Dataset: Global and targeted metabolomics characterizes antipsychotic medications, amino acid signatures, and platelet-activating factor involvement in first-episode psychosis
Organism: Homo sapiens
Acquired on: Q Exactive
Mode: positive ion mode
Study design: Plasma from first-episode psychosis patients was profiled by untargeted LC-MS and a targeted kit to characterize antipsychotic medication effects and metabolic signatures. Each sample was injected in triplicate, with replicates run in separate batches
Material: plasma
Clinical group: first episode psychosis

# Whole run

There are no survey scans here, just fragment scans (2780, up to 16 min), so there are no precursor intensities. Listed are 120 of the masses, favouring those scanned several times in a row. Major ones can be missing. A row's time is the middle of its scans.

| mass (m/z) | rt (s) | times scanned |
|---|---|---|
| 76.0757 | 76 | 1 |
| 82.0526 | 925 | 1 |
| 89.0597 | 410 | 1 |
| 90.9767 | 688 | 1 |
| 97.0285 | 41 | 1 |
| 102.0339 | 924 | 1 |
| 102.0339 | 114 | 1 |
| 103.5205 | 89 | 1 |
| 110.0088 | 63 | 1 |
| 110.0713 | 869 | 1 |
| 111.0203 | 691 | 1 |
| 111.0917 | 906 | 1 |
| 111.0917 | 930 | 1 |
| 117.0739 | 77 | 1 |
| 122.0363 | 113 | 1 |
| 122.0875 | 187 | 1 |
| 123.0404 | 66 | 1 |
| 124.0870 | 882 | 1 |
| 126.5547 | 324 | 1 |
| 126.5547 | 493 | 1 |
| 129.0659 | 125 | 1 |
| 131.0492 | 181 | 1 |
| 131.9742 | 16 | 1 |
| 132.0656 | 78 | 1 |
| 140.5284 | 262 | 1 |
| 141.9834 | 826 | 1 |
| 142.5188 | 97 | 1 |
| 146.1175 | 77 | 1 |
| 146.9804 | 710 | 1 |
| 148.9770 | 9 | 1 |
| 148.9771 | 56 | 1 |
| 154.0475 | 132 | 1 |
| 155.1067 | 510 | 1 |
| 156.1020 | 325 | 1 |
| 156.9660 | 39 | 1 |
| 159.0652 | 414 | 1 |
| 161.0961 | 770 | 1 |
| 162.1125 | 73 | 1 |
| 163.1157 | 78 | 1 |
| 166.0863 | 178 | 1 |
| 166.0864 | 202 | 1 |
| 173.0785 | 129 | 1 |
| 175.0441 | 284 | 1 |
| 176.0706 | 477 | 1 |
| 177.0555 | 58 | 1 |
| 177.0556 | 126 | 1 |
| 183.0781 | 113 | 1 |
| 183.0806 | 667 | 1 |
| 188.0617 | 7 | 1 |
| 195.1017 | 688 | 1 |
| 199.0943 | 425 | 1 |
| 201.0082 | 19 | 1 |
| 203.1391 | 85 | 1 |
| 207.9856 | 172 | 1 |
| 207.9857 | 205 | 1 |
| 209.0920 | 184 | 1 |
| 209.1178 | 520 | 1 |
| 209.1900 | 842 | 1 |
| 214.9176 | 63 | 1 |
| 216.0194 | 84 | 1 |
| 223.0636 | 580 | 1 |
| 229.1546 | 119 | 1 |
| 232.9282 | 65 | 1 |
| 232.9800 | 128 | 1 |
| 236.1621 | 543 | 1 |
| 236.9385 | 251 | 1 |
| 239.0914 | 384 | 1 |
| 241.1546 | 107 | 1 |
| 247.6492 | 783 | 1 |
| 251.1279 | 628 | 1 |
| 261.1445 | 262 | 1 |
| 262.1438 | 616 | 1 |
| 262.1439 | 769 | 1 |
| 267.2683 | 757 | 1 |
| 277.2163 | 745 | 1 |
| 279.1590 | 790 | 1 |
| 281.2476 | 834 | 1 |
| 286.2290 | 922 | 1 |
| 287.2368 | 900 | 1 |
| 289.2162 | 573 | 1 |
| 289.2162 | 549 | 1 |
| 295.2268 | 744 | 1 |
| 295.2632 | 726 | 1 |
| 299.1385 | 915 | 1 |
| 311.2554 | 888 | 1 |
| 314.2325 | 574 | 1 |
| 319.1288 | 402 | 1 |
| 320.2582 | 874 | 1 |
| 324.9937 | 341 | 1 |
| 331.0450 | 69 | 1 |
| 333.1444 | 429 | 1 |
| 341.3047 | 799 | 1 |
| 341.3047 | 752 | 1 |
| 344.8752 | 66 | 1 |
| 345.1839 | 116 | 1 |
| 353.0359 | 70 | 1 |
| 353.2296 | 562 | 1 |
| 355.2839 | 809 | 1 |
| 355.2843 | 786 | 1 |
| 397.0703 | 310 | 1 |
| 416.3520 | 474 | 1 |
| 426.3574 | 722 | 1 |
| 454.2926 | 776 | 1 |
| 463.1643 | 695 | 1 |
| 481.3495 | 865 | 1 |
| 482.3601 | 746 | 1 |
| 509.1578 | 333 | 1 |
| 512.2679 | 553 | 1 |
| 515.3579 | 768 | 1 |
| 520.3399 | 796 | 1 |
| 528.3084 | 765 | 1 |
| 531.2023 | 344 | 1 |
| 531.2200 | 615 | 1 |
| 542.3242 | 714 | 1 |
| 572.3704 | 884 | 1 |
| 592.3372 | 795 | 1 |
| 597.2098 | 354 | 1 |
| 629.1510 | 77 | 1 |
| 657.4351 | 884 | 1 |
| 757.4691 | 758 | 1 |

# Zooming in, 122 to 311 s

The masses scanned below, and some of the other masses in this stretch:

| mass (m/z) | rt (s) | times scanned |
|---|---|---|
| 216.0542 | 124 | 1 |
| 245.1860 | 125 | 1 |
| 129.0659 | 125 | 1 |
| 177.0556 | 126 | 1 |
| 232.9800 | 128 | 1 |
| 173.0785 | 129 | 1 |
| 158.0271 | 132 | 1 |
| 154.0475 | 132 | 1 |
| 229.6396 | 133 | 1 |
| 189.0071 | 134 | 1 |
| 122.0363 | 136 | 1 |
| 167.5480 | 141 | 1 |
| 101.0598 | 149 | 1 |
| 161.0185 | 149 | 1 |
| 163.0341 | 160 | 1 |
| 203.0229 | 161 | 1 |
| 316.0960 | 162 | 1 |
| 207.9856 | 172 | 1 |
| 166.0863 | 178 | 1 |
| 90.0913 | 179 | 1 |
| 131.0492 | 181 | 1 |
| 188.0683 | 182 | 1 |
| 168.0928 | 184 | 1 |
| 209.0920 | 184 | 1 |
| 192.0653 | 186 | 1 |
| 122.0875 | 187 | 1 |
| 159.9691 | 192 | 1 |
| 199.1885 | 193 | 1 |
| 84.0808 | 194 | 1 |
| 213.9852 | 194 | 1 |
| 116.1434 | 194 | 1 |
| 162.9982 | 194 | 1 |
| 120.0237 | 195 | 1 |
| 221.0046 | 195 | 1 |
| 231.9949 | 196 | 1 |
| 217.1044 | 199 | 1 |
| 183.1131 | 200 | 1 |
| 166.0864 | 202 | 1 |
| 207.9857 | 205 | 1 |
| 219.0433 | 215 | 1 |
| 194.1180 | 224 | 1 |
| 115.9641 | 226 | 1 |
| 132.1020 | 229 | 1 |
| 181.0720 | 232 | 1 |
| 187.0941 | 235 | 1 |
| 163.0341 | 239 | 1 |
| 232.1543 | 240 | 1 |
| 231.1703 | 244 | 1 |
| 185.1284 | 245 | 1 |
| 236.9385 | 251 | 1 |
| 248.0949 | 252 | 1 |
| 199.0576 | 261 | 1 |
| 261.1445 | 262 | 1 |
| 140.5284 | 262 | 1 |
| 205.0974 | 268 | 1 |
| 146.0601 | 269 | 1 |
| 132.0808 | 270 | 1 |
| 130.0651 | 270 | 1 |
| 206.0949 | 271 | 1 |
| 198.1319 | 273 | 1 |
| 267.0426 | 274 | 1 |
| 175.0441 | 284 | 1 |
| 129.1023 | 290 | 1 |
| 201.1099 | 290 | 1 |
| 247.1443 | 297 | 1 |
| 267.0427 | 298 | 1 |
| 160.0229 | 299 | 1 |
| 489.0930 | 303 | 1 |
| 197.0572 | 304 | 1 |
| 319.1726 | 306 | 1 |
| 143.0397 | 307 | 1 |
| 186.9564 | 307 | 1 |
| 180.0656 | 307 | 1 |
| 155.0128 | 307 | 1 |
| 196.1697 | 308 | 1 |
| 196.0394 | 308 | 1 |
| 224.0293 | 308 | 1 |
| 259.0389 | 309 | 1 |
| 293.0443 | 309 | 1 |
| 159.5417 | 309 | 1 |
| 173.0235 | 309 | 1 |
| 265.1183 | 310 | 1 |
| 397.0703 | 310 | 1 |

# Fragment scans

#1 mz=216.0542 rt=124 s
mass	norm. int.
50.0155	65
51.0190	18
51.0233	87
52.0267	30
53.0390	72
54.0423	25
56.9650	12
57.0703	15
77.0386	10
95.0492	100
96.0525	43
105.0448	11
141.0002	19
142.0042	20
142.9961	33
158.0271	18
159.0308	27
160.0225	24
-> Low-mass fragments fit 105.0448 C6H5N2+, 95.0492 C6H7O+, 77.0386 C6H5+, 57.0703 C4H9+, 53.0390 C4H5+, 51.0233 C4H3+.

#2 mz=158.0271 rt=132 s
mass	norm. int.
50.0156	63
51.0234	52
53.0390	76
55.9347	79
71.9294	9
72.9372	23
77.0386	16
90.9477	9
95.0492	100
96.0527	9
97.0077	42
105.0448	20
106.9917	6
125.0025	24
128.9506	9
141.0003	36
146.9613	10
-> Ion formula C6H8NO2S+; adduct and structure open. Estimated probability 1.00.
Peak formulas, by exact mass: 50.0156 C4H2+•; 51.0234 C4H3+; 53.0390 C4H5+; 77.0386 C6H5+ (loss of H3NO2S); 95.0492 C6H7O+ (loss of HNOS); 141.0003 C6H5O2S+ (loss of NH3)

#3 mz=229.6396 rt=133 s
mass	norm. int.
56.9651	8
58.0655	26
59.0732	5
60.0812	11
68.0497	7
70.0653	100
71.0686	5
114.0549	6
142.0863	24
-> Unassigned.

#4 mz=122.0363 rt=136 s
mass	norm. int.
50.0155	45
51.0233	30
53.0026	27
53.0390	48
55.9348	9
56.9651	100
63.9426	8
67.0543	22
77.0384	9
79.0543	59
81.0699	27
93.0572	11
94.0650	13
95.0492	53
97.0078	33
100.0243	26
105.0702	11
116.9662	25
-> Low-mass fragments fit 77.0384 C6H5+, 53.0390 C4H5+, 51.0233 C4H3+.

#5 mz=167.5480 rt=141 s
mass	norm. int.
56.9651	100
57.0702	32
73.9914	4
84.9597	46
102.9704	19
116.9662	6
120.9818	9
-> Reads as inorganic or metal-containing ion. Estimated probability 0.80.

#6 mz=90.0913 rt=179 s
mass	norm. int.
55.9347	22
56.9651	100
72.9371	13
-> Tentative composition C4H12NO+. Another ion of the same compound would help confirm this. Some main peaks are unassigned, so the spectrum may be mixed.

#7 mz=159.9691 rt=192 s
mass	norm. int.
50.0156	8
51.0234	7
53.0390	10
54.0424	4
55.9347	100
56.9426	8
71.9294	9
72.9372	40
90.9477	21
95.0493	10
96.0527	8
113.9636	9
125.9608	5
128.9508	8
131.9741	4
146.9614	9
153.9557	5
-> Probably not a sample metabolite as such: iron adduct ion, FeC3H6NO3+. Estimated probability 0.97.

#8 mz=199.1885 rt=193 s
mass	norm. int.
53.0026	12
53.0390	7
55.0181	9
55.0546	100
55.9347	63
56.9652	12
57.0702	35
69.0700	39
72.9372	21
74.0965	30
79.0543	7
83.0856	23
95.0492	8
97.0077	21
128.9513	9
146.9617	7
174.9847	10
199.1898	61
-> Low-mass fragments fit 74.0965 C4H12N+.

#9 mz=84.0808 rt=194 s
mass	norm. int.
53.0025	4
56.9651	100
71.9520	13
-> Ion formula C5H10N+; adduct and structure open. This scan alone may not settle the call. Some main peaks are unassigned, so the spectrum may be mixed.

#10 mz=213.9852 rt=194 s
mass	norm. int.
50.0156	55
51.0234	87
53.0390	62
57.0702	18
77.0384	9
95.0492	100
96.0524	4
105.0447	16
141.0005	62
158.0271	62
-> Unassigned.

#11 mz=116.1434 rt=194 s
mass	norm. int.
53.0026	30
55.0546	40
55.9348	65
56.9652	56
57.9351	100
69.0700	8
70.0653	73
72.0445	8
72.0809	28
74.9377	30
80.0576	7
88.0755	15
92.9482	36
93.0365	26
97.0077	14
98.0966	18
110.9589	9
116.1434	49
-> Tentative composition C7H18N+. The call may need more than this one scan. Some main peaks are unassigned, so the spectrum may be mixed.

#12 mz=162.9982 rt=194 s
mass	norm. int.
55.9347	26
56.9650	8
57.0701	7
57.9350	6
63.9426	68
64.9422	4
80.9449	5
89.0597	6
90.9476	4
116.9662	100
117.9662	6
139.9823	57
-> Reads as inorganic or metal-containing ion. Estimated probability 0.80.

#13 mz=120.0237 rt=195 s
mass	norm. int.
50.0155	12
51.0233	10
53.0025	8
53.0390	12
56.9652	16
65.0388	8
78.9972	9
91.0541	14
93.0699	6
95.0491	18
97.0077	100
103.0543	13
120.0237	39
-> Unassigned.

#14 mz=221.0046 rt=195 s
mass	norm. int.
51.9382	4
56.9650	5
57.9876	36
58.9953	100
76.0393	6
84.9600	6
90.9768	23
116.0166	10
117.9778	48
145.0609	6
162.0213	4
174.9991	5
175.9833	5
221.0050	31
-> C6H9N2O3S2+; most likely C6H8N2O3S2 as [M+H]+. No structure assigned. Estimated probability 0.93. Likely class: Carboxylic acids and derivatives.
Peak formulas, by exact mass: 58.9953 C2H3S+; 76.0393 C2H6NO2+; 116.0166 C4H6NOS+; 117.9778 C3H4NS2+; 145.0609 C5H9N2O3+ (loss of CS2); 162.0213 C5H8NO3S+ (loss of CHNS); 174.9991 C5H7N2OS2+ (loss of CH2O2); 175.9833 C5H6NO2S2+ (loss of CH3NO); 221.0050 precursor
Ranked candidates for C6H8N2O3S2 [M+H]+: 33% O=C(O)CNC(=O)C1CSC(=S)N1; 67% none of these

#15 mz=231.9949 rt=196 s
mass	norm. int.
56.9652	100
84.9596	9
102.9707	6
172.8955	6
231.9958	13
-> Reads as inorganic or metal-containing ion. This scan alone may not settle the call. Estimated probability 0.78.

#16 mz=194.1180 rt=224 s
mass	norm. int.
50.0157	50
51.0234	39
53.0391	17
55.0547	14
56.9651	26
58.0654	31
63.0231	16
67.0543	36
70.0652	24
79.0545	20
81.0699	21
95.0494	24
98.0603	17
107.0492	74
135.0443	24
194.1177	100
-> Ion formula C11H16NO2+; adduct and structure open. Estimated probability 0.99.
Peak formulas, by exact mass: 50.0157 C4H2+•; 51.0234 C4H3+; 53.0391 C4H5+; 55.0547 C4H7+; 58.0654 C3H8N+; 63.0231 C5H3+; 67.0543 C5H7+; 70.0652 C4H8N+; 79.0545 C6H7+; 81.0699 C6H9+; 95.0494 C6H7O+ (loss of C5H9NO); 98.0603 C5H8NO+ (loss of C6H8O); 107.0492 C7H7O+ (loss of C4H9NO); 135.0443 C8H7O2+ (loss of C3H9N); 194.1177 precursor

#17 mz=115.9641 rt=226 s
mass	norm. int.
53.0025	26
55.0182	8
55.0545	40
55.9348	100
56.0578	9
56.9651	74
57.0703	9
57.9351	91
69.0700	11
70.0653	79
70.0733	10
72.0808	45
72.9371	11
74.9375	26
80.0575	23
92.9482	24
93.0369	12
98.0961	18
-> No annotation.

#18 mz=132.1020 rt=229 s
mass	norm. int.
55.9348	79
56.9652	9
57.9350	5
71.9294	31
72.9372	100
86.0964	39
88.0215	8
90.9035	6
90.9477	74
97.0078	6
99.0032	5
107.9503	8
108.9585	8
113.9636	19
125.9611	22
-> Ion formula C6H14NO2+; adduct and structure open. Some main peaks are unassigned, so the spectrum may be mixed.

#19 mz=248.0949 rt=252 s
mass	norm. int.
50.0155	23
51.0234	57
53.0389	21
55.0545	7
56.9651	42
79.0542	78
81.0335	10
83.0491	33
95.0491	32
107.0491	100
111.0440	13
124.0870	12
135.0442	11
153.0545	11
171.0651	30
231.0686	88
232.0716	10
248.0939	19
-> C10H18NO4S+; most likely C10H14O4S as [M+NH4]+. No structure assigned. Estimated probability 0.72.
Peak formulas, by exact mass: 50.0155 C4H2+•; 51.0234 C4H3+; 53.0389 C4H5+; 55.0545 C4H7+; 79.0542 C6H7+; 81.0335 C5H5O+; 83.0491 C5H7O+; 95.0491 C6H7O+; 107.0491 C7H7O+; 111.0440 C6H7O2+; 135.0442 C8H7O2+; 153.0545 C8H9O3+; 171.0651 C8H11O4+ (loss of C2H7NS); 231.0686 C10H15O4S+ (loss of NH3); 248.0939 precursor

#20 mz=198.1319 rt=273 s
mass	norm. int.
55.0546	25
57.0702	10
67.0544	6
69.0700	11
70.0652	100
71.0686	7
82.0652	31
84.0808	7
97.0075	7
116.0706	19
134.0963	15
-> Tentative composition C10H17N2O2+. What was isolated is the M+1 isotope of that ion. Estimated probability 0.75.

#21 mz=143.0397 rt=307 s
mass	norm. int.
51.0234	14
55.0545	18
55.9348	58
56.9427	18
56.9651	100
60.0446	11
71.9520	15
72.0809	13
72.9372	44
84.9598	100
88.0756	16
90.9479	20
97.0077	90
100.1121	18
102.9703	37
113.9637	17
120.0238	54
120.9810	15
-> Not annotated.

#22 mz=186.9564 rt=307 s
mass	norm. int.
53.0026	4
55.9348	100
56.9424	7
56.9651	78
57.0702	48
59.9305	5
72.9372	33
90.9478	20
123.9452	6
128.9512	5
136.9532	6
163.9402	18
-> Reads as inorganic or metal-containing ion. Estimated probability 0.80.

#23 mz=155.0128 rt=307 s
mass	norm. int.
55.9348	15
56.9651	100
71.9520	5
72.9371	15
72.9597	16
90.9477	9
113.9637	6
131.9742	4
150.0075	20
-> Reads as inorganic or metal-containing ion. Estimated probability 0.80.

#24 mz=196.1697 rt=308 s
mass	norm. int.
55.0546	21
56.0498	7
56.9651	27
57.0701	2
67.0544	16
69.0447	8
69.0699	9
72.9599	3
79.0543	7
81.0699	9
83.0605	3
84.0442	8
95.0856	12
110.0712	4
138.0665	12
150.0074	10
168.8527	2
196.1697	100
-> Ion formula C12H22NO+; adduct and structure open. Estimated probability 0.99.
Peak formulas, by exact mass: 55.0546 C4H7+; 56.0498 C3H6N+; 57.0701 C4H9+; 67.0544 C5H7+; 69.0699 C5H9+; 79.0543 C6H7+; 81.0699 C6H9+; 84.0442 C4H6NO+; 95.0856 C7H11+; 196.1697 precursor

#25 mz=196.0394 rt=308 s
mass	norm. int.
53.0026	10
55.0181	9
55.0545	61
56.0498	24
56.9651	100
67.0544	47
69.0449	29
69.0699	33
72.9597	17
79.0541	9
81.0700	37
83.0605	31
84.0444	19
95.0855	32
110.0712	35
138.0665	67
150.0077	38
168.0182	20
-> Low-mass fragments fit 69.0449 C3H5N2+, 56.0498 C3H6N+, 55.0545 C4H7+, 55.0181 C3H3O+.

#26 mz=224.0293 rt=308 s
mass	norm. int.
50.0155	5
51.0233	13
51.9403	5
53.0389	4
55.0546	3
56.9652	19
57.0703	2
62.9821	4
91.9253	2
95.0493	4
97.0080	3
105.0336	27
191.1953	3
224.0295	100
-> Unassigned.

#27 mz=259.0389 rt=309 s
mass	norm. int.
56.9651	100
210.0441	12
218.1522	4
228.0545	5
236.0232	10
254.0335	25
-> Probably not a sample metabolite as such: calcium adduct ion, CaC11H11N2O3+. Estimated probability 0.60.

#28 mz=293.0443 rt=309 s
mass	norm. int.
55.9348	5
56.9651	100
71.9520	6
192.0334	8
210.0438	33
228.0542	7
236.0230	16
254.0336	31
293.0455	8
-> Probably not a sample metabolite as such: calcium adduct ion, CaC11H13N2O5+. Estimated probability 0.50.

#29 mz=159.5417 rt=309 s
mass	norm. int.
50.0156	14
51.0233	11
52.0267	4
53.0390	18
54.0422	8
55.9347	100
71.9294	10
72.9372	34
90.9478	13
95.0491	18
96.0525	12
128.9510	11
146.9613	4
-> Unassigned.

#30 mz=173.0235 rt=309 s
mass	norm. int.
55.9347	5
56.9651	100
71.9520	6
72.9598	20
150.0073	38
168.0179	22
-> Reads as inorganic or metal-containing ion. Estimated probability 0.80.

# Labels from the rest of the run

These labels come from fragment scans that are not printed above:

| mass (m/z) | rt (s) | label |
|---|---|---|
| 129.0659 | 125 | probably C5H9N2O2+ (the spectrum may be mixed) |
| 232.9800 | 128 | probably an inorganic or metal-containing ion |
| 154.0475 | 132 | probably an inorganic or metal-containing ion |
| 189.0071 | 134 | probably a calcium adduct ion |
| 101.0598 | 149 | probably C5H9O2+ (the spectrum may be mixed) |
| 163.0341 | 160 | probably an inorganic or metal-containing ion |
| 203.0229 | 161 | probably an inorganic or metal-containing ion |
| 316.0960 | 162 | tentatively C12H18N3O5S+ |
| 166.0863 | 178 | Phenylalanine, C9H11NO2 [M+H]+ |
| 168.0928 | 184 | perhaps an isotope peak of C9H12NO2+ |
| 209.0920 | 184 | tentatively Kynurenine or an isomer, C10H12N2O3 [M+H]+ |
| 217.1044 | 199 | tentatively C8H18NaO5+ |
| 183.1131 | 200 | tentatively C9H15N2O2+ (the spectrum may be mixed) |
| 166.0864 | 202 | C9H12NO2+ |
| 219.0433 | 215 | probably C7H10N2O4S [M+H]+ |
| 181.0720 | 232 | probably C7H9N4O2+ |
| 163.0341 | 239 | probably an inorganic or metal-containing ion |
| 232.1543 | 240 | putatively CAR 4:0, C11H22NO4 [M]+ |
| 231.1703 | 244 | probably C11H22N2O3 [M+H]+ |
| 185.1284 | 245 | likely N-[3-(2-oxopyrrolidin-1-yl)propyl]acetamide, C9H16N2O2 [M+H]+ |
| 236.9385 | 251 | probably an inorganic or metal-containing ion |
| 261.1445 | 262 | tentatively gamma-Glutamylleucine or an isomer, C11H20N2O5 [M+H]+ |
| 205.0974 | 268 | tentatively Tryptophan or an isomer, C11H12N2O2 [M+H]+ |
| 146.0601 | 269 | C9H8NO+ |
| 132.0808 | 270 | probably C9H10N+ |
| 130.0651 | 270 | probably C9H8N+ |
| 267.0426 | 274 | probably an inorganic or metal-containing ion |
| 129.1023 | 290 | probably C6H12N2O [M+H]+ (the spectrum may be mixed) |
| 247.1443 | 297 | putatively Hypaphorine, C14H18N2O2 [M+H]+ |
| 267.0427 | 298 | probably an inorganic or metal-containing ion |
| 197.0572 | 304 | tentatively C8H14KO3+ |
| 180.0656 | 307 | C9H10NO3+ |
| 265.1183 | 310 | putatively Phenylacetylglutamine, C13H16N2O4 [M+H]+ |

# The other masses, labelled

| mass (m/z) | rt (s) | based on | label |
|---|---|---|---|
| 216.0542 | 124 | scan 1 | unassigned |
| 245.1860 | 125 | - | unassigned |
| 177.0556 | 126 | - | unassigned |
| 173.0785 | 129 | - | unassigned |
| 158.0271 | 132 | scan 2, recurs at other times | C6H8NO2S+ (perhaps background, or a peak's tail) |
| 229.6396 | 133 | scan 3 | unassigned |
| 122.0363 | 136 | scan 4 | unassigned |
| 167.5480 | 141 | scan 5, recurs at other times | probably an inorganic or metal-containing ion (perhaps background, or a peak's tail) |
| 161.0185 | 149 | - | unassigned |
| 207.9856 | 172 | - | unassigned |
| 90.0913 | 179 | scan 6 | tentatively C4H12NO+ (the spectrum may be mixed) |
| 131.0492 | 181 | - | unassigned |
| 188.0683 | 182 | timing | probably [M+Na]+ of the molecule that gives 166.0863 (Phenylalanine) |
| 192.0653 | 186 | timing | probably [M+H-NH3]+ of the molecule that gives 209.0920 (tentatively Kynurenine or an isomer) |
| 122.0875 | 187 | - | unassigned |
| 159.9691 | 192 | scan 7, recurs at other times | probably an iron adduct ion (perhaps background, or a peak's tail) |
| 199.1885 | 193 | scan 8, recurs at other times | unassigned (perhaps background, or a peak's tail) |
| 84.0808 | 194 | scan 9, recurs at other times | probably C5H10N+ (the spectrum may be mixed) (perhaps background, or a peak's tail) |
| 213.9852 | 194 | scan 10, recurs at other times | unassigned (perhaps background, or a peak's tail) |
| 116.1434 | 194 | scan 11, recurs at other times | tentatively C7H18N+ (the spectrum may be mixed) (perhaps background, or a peak's tail) |
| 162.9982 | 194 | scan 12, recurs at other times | probably an inorganic or metal-containing ion (perhaps background, or a peak's tail) |
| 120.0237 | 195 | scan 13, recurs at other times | unassigned (perhaps background, or a peak's tail) |
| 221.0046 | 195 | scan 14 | probably C6H8N2O3S2 [M+H]+ |
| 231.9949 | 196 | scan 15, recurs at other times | probably an inorganic or metal-containing ion (perhaps background, or a peak's tail) |
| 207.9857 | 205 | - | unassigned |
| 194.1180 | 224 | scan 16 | C11H16NO2+ |
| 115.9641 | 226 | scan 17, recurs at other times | unassigned (perhaps background, or a peak's tail) |
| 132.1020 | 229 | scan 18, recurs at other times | probably C6H14NO2+ (the spectrum may be mixed) (perhaps background, or a peak's tail) |
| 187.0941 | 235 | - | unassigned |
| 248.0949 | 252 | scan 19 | probably C10H14O4S [M+NH4]+ |
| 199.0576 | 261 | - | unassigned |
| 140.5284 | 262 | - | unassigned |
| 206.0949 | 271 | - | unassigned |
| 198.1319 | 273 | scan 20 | perhaps an isotope peak of C10H17N2O2+ |
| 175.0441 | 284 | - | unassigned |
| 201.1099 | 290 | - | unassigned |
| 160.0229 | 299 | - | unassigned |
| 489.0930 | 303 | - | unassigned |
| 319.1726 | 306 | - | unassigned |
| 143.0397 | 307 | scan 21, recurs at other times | unassigned (perhaps background, or a peak's tail) |
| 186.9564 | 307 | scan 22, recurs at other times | probably an inorganic or metal-containing ion (perhaps background, or a peak's tail) |
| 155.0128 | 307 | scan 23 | probably an inorganic or metal-containing ion |
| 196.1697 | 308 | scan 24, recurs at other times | C12H22NO+ (perhaps background, or a peak's tail) |
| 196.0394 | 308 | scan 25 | unassigned |
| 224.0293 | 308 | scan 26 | unassigned |
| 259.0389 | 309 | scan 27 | probably a calcium adduct ion |
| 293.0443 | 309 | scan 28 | probably a calcium adduct ion |
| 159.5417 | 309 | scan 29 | unassigned |
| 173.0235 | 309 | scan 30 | probably an inorganic or metal-containing ion |
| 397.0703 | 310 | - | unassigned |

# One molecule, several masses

- At 178 s, 2 masses probably come from one molecule, Phenylalanine (C9H11NO2): 166.0863 [M+H]+ and 188.0683 [M+Na]+.
- At 184 s, 2 masses probably come from one molecule, tentatively Kynurenine or an isomer (C10H12N2O3): 209.0920 [M+H]+ and 192.0653 [M+H-NH3]+.